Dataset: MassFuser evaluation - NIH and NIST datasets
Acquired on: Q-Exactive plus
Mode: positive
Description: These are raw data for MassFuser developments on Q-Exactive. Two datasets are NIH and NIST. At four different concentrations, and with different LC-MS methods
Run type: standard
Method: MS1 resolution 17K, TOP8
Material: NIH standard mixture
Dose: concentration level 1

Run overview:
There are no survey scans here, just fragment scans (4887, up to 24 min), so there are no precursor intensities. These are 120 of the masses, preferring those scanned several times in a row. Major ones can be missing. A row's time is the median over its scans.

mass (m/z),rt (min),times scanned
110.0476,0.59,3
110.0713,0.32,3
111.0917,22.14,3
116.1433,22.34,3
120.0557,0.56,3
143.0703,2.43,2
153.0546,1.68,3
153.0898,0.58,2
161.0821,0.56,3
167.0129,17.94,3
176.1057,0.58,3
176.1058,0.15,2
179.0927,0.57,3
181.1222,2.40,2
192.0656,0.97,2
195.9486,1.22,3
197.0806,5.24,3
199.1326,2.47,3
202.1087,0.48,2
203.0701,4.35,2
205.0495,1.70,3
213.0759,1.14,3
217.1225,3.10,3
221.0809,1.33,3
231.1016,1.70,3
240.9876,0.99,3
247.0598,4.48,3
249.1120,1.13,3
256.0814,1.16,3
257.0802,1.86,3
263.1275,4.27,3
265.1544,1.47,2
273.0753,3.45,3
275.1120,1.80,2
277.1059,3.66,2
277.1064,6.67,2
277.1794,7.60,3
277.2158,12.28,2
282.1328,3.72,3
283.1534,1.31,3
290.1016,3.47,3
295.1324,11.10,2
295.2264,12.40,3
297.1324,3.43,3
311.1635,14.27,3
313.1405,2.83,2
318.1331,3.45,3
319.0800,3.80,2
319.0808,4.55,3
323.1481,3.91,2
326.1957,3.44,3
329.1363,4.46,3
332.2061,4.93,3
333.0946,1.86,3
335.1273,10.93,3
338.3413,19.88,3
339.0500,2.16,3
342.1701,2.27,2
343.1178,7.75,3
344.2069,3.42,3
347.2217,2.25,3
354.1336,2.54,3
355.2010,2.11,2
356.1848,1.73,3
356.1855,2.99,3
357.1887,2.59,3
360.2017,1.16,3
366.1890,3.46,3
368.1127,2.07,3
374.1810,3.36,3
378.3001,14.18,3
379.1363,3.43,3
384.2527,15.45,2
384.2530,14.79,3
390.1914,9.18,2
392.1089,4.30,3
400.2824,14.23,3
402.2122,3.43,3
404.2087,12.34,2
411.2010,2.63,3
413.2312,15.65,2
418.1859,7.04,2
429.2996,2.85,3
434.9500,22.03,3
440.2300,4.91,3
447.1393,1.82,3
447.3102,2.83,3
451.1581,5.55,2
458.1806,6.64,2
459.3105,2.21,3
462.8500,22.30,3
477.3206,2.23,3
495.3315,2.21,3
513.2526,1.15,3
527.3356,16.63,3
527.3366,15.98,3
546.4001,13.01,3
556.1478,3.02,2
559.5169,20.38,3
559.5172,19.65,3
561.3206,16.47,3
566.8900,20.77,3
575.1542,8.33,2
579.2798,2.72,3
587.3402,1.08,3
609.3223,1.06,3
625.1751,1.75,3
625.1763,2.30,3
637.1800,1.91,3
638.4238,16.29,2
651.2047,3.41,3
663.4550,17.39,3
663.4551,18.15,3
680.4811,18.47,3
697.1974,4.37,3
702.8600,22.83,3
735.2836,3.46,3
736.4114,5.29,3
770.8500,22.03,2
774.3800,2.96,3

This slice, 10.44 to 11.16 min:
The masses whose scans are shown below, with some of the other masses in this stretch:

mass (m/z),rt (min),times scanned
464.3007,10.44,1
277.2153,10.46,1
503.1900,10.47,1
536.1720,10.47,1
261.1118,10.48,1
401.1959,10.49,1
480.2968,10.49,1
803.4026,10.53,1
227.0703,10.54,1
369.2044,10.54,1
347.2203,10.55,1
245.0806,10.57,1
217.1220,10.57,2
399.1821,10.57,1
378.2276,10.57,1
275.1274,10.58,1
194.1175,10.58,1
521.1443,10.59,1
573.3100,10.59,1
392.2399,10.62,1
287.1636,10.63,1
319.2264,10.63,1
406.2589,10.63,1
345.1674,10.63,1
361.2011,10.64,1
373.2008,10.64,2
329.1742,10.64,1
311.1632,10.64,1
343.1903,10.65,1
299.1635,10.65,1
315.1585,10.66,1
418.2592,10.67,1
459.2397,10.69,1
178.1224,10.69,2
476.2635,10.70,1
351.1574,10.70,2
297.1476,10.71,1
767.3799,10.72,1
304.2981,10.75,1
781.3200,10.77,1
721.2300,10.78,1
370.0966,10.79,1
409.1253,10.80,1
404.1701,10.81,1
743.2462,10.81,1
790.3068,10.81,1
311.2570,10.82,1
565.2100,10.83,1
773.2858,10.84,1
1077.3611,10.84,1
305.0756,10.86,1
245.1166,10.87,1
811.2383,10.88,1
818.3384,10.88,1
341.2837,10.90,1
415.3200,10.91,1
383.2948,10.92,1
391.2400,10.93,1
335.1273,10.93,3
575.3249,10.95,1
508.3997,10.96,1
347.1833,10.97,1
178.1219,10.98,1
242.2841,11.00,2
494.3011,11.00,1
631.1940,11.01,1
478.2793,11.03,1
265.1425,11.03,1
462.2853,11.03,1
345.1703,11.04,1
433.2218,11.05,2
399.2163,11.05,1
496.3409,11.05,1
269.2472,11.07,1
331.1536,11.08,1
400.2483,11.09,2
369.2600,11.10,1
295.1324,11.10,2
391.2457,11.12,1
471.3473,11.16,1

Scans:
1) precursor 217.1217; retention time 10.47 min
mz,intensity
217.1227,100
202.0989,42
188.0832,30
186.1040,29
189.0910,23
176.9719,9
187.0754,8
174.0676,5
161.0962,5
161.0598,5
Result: Composition C14H17O2+; not identified further. Confidence 0.99.
Peak formulas, by exact mass: m/z 161.0598 C10H9O2+ (loss of C4H8); m/z 161.0962 C11H13O+ (loss of C3H4O); m/z 174.0676 C11H10O2+•; m/z 186.1040 C13H14O+•; m/z 187.0754 C12H11O2+ (loss of C2H6); m/z 188.0832 C12H12O2+•; m/z 189.0910 C12H13O2+ (loss of C2H4); m/z 202.0989 C13H14O2+•; m/z 217.1227 precursor

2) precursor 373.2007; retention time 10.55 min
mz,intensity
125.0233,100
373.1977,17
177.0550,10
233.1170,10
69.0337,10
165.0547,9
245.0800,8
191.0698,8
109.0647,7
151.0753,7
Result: Composition C22H29O5+; not identified further. Confidence 1.00.
Peak formulas, by exact mass: m/z 69.0337 C4H5O+; m/z 109.0647 C7H9O+; m/z 125.0233 C6H5O3+; m/z 151.0753 C9H11O2+; m/z 165.0547 C9H9O3+; m/z 177.0550 C10H9O3+; m/z 191.0698 C11H11O3+; m/z 233.1170 C14H17O3+; m/z 245.0800 C14H13O4+; m/z 373.1977 precursor

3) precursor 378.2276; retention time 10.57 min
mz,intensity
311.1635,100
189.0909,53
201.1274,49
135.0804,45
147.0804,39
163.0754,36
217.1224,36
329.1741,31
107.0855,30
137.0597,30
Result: Likely formula C21H28O5 ([M+NH4]+, ion C21H32NO5+). Confidence 0.98.
Peak formulas, by exact mass: m/z 107.0855 C8H11+; m/z 135.0804 C9H11O+; m/z 137.0597 C8H9O2+; m/z 147.0804 C10H11O+; m/z 163.0754 C10H11O2+; m/z 189.0909 C12H13O2+; m/z 201.1274 C14H17O+; m/z 217.1224 C14H17O2+; m/z 311.1635 C20H23O3+; m/z 329.1741 C20H25O4+
Chance of each structure for C21H28O5 [M+NH4]+: COC1(CC(C)=CCCC(C)=CC2CC(C)=CC(=O)O2)C=C(C)C(=O)O1 (in silico) 0.08; COC1(CC(C)=CCCC(C)=CCC(O)c2ccoc2)C=C(C)C(=O)O1 (in silico) 0.04; not listed 0.88

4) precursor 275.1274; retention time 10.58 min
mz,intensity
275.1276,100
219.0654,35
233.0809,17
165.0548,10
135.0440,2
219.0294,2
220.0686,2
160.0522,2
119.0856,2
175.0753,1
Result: Likely formula C16H18O4 ([M+H]+, ion C16H19O4+). Confidence 0.97.
Peak formulas, by exact mass: m/z 119.0856 C9H11+; m/z 135.0440 C8H7O2+; m/z 165.0548 C9H9O3+; m/z 175.0753 C11H11O2+; m/z 219.0654 C12H11O4+ (loss of C4H8); m/z 233.0809 C13H13O4+ (loss of C3H6); m/z 275.1276 precursor

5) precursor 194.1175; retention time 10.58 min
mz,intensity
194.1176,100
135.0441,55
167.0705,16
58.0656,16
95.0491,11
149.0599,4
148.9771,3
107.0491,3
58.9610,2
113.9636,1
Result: Composition C11H16NO2+; not identified further. Confidence 0.97.
Peak formulas, by exact mass: m/z 58.0656 C3H8N+; m/z 95.0491 C6H7O+ (loss of C5H9NO); m/z 107.0491 C7H7O+ (loss of C4H9NO); m/z 135.0441 C8H7O2+ (loss of C3H9N); m/z 149.0599 C9H9O2+ (loss of C2H7N); m/z 194.1176 precursor

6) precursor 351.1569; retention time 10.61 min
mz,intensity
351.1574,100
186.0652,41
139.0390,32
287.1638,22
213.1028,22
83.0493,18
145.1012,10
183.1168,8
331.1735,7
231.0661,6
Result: Best ion formula, uncertain: C20H24NaO4+. Confidence 0.59.
Peak formulas, by exact mass: m/z 83.0493 C5H7O+; m/z 139.0390 C7H7O3+; m/z 145.1012 C11H13+; m/z 183.1168 C14H15+; m/z 186.0652 C10H11NaO2+•; m/z 231.0661 C13H11O4+; m/z 287.1638 C18H23O3+ (loss of C2HNaO); m/z 351.1574 precursor
Chance of each structure for C20H24O4 [M+Na]+: CC=Cc1ccc(OC(C)C(O)c2ccc(OC)cc2)c(OC)c1 0.16; C=CCc1ccc(OC(C)Cc2ccc(O)c(OC)c2)c(OC)c1 0.13; not listed 0.71

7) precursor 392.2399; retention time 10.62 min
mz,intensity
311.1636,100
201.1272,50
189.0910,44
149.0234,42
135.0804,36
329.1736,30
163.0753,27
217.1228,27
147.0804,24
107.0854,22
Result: Likely formula C22H30O5 ([M+NH4]+, ion C22H34NO5+). Confidence 0.96.
Peak formulas, by exact mass: m/z 107.0854 C8H11+; m/z 135.0804 C9H11O+; m/z 147.0804 C10H11O+; m/z 149.0234 C8H5O3+; m/z 163.0753 C10H11O2+; m/z 189.0910 C12H13O2+; m/z 201.1272 C14H17O+; m/z 217.1228 C14H17O2+; m/z 311.1636 C20H23O3+; m/z 329.1736 C20H25O4+

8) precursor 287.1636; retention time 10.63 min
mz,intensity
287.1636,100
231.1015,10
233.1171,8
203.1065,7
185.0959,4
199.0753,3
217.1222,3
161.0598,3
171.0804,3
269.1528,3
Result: Composition C18H23O3+; not identified further. Confidence 0.97.
Peak formulas, by exact mass: m/z 161.0598 C10H9O2+; m/z 171.0804 C12H11O+; m/z 185.0959 C13H13O+; m/z 199.0753 C13H11O2+ (loss of C5H12O); m/z 203.1065 C13H15O2+ (loss of C5H8O); m/z 217.1222 C14H17O2+ (loss of C4H6O); m/z 231.1015 C14H15O3+ (loss of C4H8); m/z 233.1171 C14H17O3+ (loss of C4H6); m/z 269.1528 C18H21O2+ (loss of H2O); m/z 287.1636 precursor

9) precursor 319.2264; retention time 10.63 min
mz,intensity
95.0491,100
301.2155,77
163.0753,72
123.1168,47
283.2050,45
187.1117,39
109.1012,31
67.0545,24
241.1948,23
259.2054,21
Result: Composition C20H31O3+; not identified further. Confidence 1.00.
Peak formulas, by exact mass: m/z 67.0545 C5H7+; m/z 95.0491 C6H7O+; m/z 109.1012 C8H13+; m/z 123.1168 C9H15+; m/z 163.0753 C10H11O2+; m/z 187.1117 C13H15O+; m/z 241.1948 C18H25+ (loss of C2H6O3); m/z 259.2054 C18H27O+ (loss of C2H4O2); m/z 283.2050 C20H27O+ (loss of 2 H2O); m/z 301.2155 C20H29O2+ (loss of H2O)
Chance of each structure for C20H30O3 [M+H]+: Prehispanolone, CC1C(=O)CC2C(C)(C)CCCC2(C)C12CCC1(C=COC1)O2 0.14; not listed 0.86

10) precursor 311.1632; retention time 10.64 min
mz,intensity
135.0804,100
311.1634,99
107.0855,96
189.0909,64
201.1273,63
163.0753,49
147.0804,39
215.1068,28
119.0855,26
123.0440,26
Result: Composition C20H23O3+; not identified further. Confidence 0.99.
Peak formulas, by exact mass: m/z 107.0855 C8H11+; m/z 119.0855 C9H11+; m/z 123.0440 C7H7O2+; m/z 135.0804 C9H11O+; m/z 147.0804 C10H11O+; m/z 163.0753 C10H11O2+; m/z 189.0909 C12H13O2+; m/z 201.1273 C14H17O+; m/z 215.1068 C14H15O2+ (loss of C6H8O); m/z 311.1634 precursor

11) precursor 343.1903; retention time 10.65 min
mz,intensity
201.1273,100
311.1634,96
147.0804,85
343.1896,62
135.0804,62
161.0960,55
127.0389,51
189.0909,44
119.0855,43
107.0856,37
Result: Comes out with scan 3, and together they fit one molecule, C21H28O5, as [M+NH4]+ there and [M+H-H2O]+ here. That would make the ion C21H27O4+.
Peak formulas, by exact mass: m/z 107.0856 C8H11+; m/z 119.0855 C9H11+; m/z 127.0389 C6H7O3+; m/z 135.0804 C9H11O+; m/z 147.0804 C10H11O+; m/z 161.0960 C11H13O+; m/z 189.0909 C12H13O2+; m/z 201.1273 C14H17O+; m/z 311.1634 C20H23O3+ (loss of CH4O); m/z 343.1896 precursor

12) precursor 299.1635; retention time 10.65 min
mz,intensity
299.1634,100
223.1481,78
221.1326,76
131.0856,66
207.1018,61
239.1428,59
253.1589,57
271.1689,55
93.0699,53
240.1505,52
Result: Best ion formula, uncertain: C19H23O3+. Confidence 0.54.
Peak formulas, by exact mass: m/z 93.0699 C7H9+; m/z 131.0856 C10H11+; m/z 207.1018 C12H15O3+ (loss of C7H8); m/z 221.1326 C17H17+ (loss of C2H6O3); m/z 223.1481 C17H19+ (loss of C2H4O3); m/z 239.1428 C17H19O+ (loss of C2H4O2); m/z 240.1505 C17H20O+•; m/z 253.1589 C18H21O+ (loss of CH2O2); m/z 271.1689 C18H23O2+ (loss of CO); m/z 299.1634 precursor

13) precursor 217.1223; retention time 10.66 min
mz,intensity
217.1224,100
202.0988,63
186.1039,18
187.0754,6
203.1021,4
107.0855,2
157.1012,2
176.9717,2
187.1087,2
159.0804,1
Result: Composition C14H17O2+; not identified further. Confidence 1.00.
Peak formulas, by exact mass: m/z 186.1039 C13H14O+•; m/z 187.0754 C12H11O2+ (loss of C2H6); m/z 202.0988 C13H14O2+•; m/z 217.1224 precursor

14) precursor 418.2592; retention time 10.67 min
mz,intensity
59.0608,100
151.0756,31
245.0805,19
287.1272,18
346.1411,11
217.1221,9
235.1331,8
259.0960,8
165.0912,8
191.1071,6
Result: Composition C24H36NO5+; not identified further. This scan alone may not settle the call. Some main peaks are unassigned, so the spectrum may be mixed.

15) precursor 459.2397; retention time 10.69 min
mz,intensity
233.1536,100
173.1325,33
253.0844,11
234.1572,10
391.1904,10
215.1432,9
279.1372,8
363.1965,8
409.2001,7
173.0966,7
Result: Likely formula C26H34O7 ([M+H]+, ion C26H35O7+). Confidence 0.79.
Peak formulas, by exact mass: m/z 173.0966 C12H13O+; m/z 173.1325 C13H17+; m/z 215.1432 C15H19O+; m/z 233.1536 C15H21O2+; m/z 279.1372 C19H19O2+; m/z 363.1965 C24H27O3+; m/z 391.1904 C25H27O4+; m/z 409.2001 C25H29O5+

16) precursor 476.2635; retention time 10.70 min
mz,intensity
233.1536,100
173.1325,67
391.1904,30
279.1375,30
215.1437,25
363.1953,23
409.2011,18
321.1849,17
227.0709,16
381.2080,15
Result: Likely formula C26H34O7 ([M+NH4]+, ion C26H38NO7+). Confidence 0.95.
Peak formulas, by exact mass: m/z 173.1325 C13H17+; m/z 215.1437 C15H19O+; m/z 227.0709 C14H11O3+; m/z 233.1536 C15H21O2+; m/z 363.1953 C24H27O3+; m/z 381.2080 C24H29O4+; m/z 391.1904 C25H27O4+; m/z 409.2011 C25H29O5+

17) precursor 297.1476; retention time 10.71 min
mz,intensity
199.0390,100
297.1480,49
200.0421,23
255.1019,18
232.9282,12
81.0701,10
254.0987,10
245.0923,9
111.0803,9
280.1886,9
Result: Mass differences fit C3H6 to 255.1019. Formula candidates: C19H21O3+, score 0.81. Under C19H21O3+: fragment formulas: 255.1019 C16H15O3+, 199.0390 C12H7O3+, 111.0803 C7H11O+, 81.0701 C6H9+.

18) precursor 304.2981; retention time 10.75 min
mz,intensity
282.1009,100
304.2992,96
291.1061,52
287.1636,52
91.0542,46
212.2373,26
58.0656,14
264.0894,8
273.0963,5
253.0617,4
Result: Best ion formula, uncertain: C21H38N+. Some main peaks are unassigned, so the spectrum may be mixed.

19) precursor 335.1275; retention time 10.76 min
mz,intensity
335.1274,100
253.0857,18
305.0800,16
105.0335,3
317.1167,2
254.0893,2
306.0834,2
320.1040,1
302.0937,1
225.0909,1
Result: Composition C21H19O4+; not identified further. Confidence 1.00.
Peak formulas, by exact mass: m/z 105.0335 C7H5O+; m/z 225.0909 C15H13O2+; m/z 253.0857 C16H13O3+ (loss of C5H6O); m/z 305.0800 C19H13O4+ (loss of C2H6); m/z 317.1167 C21H17O3+ (loss of H2O); m/z 335.1274 precursor

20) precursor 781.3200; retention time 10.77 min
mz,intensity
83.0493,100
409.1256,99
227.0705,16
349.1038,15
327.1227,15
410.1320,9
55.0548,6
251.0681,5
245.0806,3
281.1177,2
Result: Fragments with one fitting formula: 83.0493 C5H7O+, 55.0548 C4H7+.

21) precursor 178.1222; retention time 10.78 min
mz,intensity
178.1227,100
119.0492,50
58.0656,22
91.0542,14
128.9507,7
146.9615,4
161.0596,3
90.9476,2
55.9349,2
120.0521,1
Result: [M]+ of C11H16NO, probably trimethyl(phenacyl)azanium, C[N+](C)(C)CC(=O)c1ccccc1. This scan alone may not settle the call. Confidence 0.72.
Peak formulas, by exact mass: m/z 58.0656 C3H8N+ dimethyliminium; m/z 91.0542 C7H7+ (loss of C4H9NO); m/z 119.0492 C8H7O+ (loss of C3H9N); m/z 178.1227 precursor
Chance of each structure for C11H16NO [M]+: trimethyl(phenacyl)azanium, C[N+](C)(C)CC(=O)c1ccccc1 0.72; not listed 0.28

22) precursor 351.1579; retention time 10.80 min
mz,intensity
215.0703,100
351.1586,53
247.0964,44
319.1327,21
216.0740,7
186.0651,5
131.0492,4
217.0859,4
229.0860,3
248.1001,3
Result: Composition C22H23O4+; not identified further. Confidence 0.99.
Peak formulas, by exact mass: m/z 131.0492 C9H7O+; m/z 215.0703 C13H11O3+; m/z 247.0964 C14H15O4+; m/z 319.1327 C21H19O3+ (loss of CH4O); m/z 351.1586 precursor

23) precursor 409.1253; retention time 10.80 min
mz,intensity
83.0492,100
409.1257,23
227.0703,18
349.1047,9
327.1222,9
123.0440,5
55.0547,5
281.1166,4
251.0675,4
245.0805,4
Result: Composition C21H22NaO7+; not identified further. Confidence 1.00. Class: Coumarins and derivatives.
Peak formulas, by exact mass: m/z 55.0547 C4H7+; m/z 83.0492 C5H7O+; m/z 123.0440 C7H7O2+; m/z 227.0703 C14H11O3+; m/z 327.1222 C19H19O5+ (loss of C2H3NaO2); m/z 349.1047 C19H18NaO5+ (loss of C2H4O2); m/z 409.1257 precursor

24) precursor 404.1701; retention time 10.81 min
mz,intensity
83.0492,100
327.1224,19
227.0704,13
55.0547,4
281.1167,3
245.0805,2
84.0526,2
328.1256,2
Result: Likely formula C21H22O7 ([M+NH4]+, ion C21H26NO7+). Confidence 0.99. Class: Coumarins and derivatives.
Peak formulas, by exact mass: m/z 83.0492 C5H7O+; m/z 227.0704 C14H11O3+; m/z 327.1224 C19H19O5+ (loss of C2H7NO2)

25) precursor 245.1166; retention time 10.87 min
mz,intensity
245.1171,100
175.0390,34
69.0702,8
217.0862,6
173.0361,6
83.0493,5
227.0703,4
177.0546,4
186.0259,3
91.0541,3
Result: Composition C15H17O3+; not identified further. Confidence 0.95.
Peak formulas, by exact mass: m/z 69.0702 C5H9+; m/z 83.0493 C5H7O+; m/z 91.0541 C7H7+; m/z 175.0390 C10H7O3+ (loss of C5H10); m/z 177.0546 C10H9O3+ (loss of C5H8); m/z 217.0862 C13H13O3+ (loss of C2H4); m/z 245.1171 precursor
Chance of each structure for C15H16O3 [M+H]+: 2,2,3-trimethyl-3,4-dihydropyrano[3,2-g]chromen-8-one, CC1Cc2cc3ccc(=O)oc3cc2OC1(C)C 0.08; 2-ethyl-2-methyl-3,4-dihydropyrano[3,2-c]chromen-5-one, CCC1(C)CCc2c(c3ccccc3oc2=O)O1 0.04; not listed 0.88

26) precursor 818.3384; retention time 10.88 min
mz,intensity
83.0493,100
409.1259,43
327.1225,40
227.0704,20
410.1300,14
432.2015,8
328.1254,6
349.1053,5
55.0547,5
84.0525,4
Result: Likely formula C22H24O7 ([2M+NH4]+, ion C44H52NO14+). Confidence 0.92. Class: Coumarins and derivatives. This ion alone may not settle the call.
Peak formulas, by exact mass: m/z 55.0547 C4H7+; m/z 83.0493 C5H7O+; m/z 227.0704 C14H11O3+; m/z 327.1225 C19H19O5+; m/z 349.1053 C21H17O5+; m/z 409.1259 C23H21O7+; m/z 432.2015 C23H30NO7+

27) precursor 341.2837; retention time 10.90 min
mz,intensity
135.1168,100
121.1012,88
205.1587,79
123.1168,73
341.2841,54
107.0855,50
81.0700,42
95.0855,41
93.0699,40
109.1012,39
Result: Composition C24H37O+; not identified further. Confidence 1.00.
Peak formulas, by exact mass: m/z 81.0700 C6H9+; m/z 93.0699 C7H9+; m/z 95.0855 C7H11+; m/z 107.0855 C8H11+; m/z 109.1012 C8H13+; m/z 121.1012 C9H13+; m/z 123.1168 C9H15+; m/z 135.1168 C10H15+; m/z 205.1587 C14H21O+; m/z 341.2841 precursor

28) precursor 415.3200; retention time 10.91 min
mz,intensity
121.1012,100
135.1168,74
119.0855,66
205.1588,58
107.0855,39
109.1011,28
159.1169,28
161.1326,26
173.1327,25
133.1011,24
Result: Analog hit: Obeticholic acid | CCC1C(O)C2C3CCC(C(C)CCC(=O)O)C3(C)CCC2C2(C)CCC(O)CC12 | [M+H-2H2O]+ | delta +30.0106 | +CH2O. Ion formula C27H43O3+. The scaffold is a hypothesis.
Peak formulas, by exact mass: m/z 107.0855 C8H11+; m/z 109.1011 C8H13+; m/z 119.0855 C9H11+; m/z 121.1012 C9H13+; m/z 133.1011 C10H13+; m/z 135.1168 C10H15+; m/z 159.1169 C12H15+; m/z 161.1326 C12H17+; m/z 173.1327 C13H17+; m/z 205.1588 C14H21O+

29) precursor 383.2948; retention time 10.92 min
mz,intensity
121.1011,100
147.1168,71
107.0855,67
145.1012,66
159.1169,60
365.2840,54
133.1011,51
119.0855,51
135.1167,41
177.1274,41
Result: Composition C26H39O2+; not identified further. Confidence 0.96.
Peak formulas, by exact mass: m/z 107.0855 C8H11+; m/z 119.0855 C9H11+; m/z 121.1011 C9H13+; m/z 133.1011 C10H13+; m/z 135.1167 C10H15+; m/z 145.1012 C11H13+; m/z 147.1168 C11H15+; m/z 159.1169 C12H15+; m/z 177.1274 C12H17O+; m/z 365.2840 C26H37O+ (loss of H2O)

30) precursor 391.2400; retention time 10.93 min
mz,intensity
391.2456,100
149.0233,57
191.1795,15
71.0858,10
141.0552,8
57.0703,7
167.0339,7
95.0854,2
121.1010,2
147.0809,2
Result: Fragments with one fitting formula: 141.0552 C7H9O3+, 71.0858 C5H11+, 57.0703 C4H9+.

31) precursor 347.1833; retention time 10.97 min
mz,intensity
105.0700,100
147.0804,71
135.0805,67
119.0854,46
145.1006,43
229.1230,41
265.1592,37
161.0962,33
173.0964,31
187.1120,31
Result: Formula candidates: C20H27O5+, score 0.83. Under C20H27O5+: fragment formulas: 265.1592 C19H21O+, 229.1230 C15H17O2+, 187.1120 C13H15O+, 173.0964 C12H13O+, 161.0962 C11H13O+, 147.0804 C10H11O+, 145.1006 C11H13+, 135.0805 C9H11O+, 119.0854 C9H11+, 105.0700 C8H9+.

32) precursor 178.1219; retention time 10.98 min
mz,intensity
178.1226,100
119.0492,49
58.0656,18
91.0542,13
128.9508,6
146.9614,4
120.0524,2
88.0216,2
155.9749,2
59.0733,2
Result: Composition C11H16NO+; not identified further. Confidence 1.00.
Peak formulas, by exact mass: m/z 58.0656 C3H8N+; m/z 91.0542 C7H7+ (loss of C4H9NO); m/z 119.0492 C8H7O+ (loss of C3H9N); m/z 178.1226 precursor
Chance of each structure for C11H16NO [M]+: (3-formylphenyl)methyl-trimethylazanium, C[N+](C)(C)Cc1cccc(C=O)c1 0.34; (2-formylphenyl)methyl-trimethylazanium, C[N+](C)(C)Cc1ccccc1C=O 0.27; trimethyl(phenacyl)azanium, C[N+](C)(C)CC(=O)c1ccccc1 0.16; (4-formylphenyl)methyl-trimethylazanium, C[N+](C)(C)Cc1ccc(C=O)cc1 0.04; not listed 0.19

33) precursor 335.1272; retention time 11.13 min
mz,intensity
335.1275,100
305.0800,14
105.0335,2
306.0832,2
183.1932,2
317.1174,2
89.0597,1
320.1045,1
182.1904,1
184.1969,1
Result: Level 3: C21H18O4 | [M+H]+ | Isopongaflavone or isomer | COc1cc2c(c3oc(-c4ccccc4)cc(=O)c13)C=CC(C)(C)O2 The isomer pongaflavone (COc1c(-c2ccccc2)oc2c3c(ccc2c1=O)OC(C)(C)C=C3) fits about as well. (Phenylpropanoids and polyketides > Flavonoids).
Peak formulas, by exact mass: m/z 105.0335 C7H5O+; m/z 305.0800 C19H13O4+ (loss of C2H6); m/z 317.1174 C21H17O3+ (loss of H2O); m/z 335.1275 precursor

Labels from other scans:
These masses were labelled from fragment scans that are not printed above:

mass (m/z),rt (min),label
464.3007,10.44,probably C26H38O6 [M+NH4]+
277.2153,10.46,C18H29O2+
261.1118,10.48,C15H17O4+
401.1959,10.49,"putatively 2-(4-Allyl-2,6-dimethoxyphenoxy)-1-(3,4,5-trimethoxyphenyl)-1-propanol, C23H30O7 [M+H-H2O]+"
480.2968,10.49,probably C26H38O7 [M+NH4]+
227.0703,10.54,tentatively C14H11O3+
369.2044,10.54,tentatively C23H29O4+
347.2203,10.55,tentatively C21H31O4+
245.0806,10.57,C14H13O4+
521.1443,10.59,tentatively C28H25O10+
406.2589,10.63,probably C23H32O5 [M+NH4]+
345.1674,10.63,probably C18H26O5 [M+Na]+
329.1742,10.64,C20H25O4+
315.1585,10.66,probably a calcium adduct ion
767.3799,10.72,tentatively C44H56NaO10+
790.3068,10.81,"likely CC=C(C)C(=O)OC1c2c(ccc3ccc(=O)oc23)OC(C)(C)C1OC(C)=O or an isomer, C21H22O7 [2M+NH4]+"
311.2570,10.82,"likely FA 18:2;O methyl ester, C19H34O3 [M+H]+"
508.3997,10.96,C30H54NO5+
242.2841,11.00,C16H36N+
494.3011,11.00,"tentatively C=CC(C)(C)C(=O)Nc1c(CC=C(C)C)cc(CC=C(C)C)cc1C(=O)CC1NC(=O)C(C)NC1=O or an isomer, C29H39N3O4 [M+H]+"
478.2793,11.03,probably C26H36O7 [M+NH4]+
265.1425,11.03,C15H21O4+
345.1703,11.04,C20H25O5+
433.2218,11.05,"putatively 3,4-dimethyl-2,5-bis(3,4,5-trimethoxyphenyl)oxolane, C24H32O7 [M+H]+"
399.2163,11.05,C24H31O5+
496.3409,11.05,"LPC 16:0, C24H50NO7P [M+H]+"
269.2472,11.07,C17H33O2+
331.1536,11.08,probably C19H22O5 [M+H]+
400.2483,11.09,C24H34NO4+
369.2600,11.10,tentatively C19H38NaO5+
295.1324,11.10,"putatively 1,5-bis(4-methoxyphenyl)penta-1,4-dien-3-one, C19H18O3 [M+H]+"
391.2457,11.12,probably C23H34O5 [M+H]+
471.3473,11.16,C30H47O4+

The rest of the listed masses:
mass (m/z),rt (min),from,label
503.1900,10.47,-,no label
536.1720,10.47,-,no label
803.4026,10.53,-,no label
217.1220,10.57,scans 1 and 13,C14H17O2+
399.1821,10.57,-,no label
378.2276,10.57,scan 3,probably C21H28O5 [M+NH4]+
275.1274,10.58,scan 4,probably C16H18O4 [M+H]+
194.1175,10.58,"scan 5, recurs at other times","C11H16NO2+ (perhaps background, or a peak's tail)"
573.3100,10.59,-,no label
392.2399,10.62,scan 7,probably C22H30O5 [M+NH4]+
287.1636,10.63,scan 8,C18H23O3+
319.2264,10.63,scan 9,C20H31O3+
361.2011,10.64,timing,probably [M+H]+ of the molecule that gives 378.2276 (C21H28O5)
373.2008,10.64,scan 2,C22H29O5+
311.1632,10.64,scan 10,C20H23O3+
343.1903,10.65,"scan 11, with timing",probably [M+H-H2O]+ of the molecule that gives 378.2276 (C21H28O5)
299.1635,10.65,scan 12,tentatively C19H23O3+
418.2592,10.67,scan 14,probably C24H36NO5+ (the spectrum may be mixed)
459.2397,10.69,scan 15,probably C26H34O7 [M+H]+
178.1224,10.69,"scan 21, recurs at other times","likely trimethyl(phenacyl)azanium, C11H16NO [M]+ (perhaps background, or a peak's tail)"
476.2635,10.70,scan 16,probably C26H34O7 [M+NH4]+
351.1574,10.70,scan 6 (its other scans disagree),tentatively C20H24NaO4+
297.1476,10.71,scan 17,no label
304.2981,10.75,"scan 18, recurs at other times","tentatively C21H38N+ (the spectrum may be mixed) (perhaps background, or a peak's tail)"
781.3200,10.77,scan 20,no label
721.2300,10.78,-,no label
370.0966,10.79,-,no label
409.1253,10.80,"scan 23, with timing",probably [M+Na]+ of the molecule that gives 790.3068 (C21H22O7)
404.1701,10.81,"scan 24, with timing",probably [M+NH4]+ of the molecule that gives 790.3068 (C21H22O7)
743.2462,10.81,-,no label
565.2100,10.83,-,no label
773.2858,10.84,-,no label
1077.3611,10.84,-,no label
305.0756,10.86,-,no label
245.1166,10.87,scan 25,C15H17O3+
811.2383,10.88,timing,probably [2M+K]+ of the molecule that gives 790.3068 (C21H22O7)
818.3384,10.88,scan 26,probably C22H24O7 [2M+NH4]+
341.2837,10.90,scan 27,C24H37O+
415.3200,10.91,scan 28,C27H43O3+
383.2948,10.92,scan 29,C26H39O2+
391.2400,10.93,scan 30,no label
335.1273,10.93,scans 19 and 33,"tentatively Isopongaflavone or an isomer, C21H18O4 [M+H]+"
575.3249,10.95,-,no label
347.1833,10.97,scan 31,no label
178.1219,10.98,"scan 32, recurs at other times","C11H16NO+ (perhaps background, or a peak's tail)"
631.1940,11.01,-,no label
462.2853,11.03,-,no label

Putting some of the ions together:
- At 10.57 min, 3 masses probably come from one molecule, C21H28O5: 378.2276 [M+NH4]+, 361.2011 [M+H]+ and 343.1903 [M+H-H2O]+.
- At 10.81 min, 4 masses probably come from one molecule, likely CC=C(C)C(=O)OC1c2c(ccc3ccc(=O)oc23)OC(C)(C)C1OC(C)=O or an isomer (C21H22O7): 790.3068 [2M+NH4]+, 409.1253 [M+Na]+, 404.1701 [M+NH4]+ and 811.2383 [2M+K]+.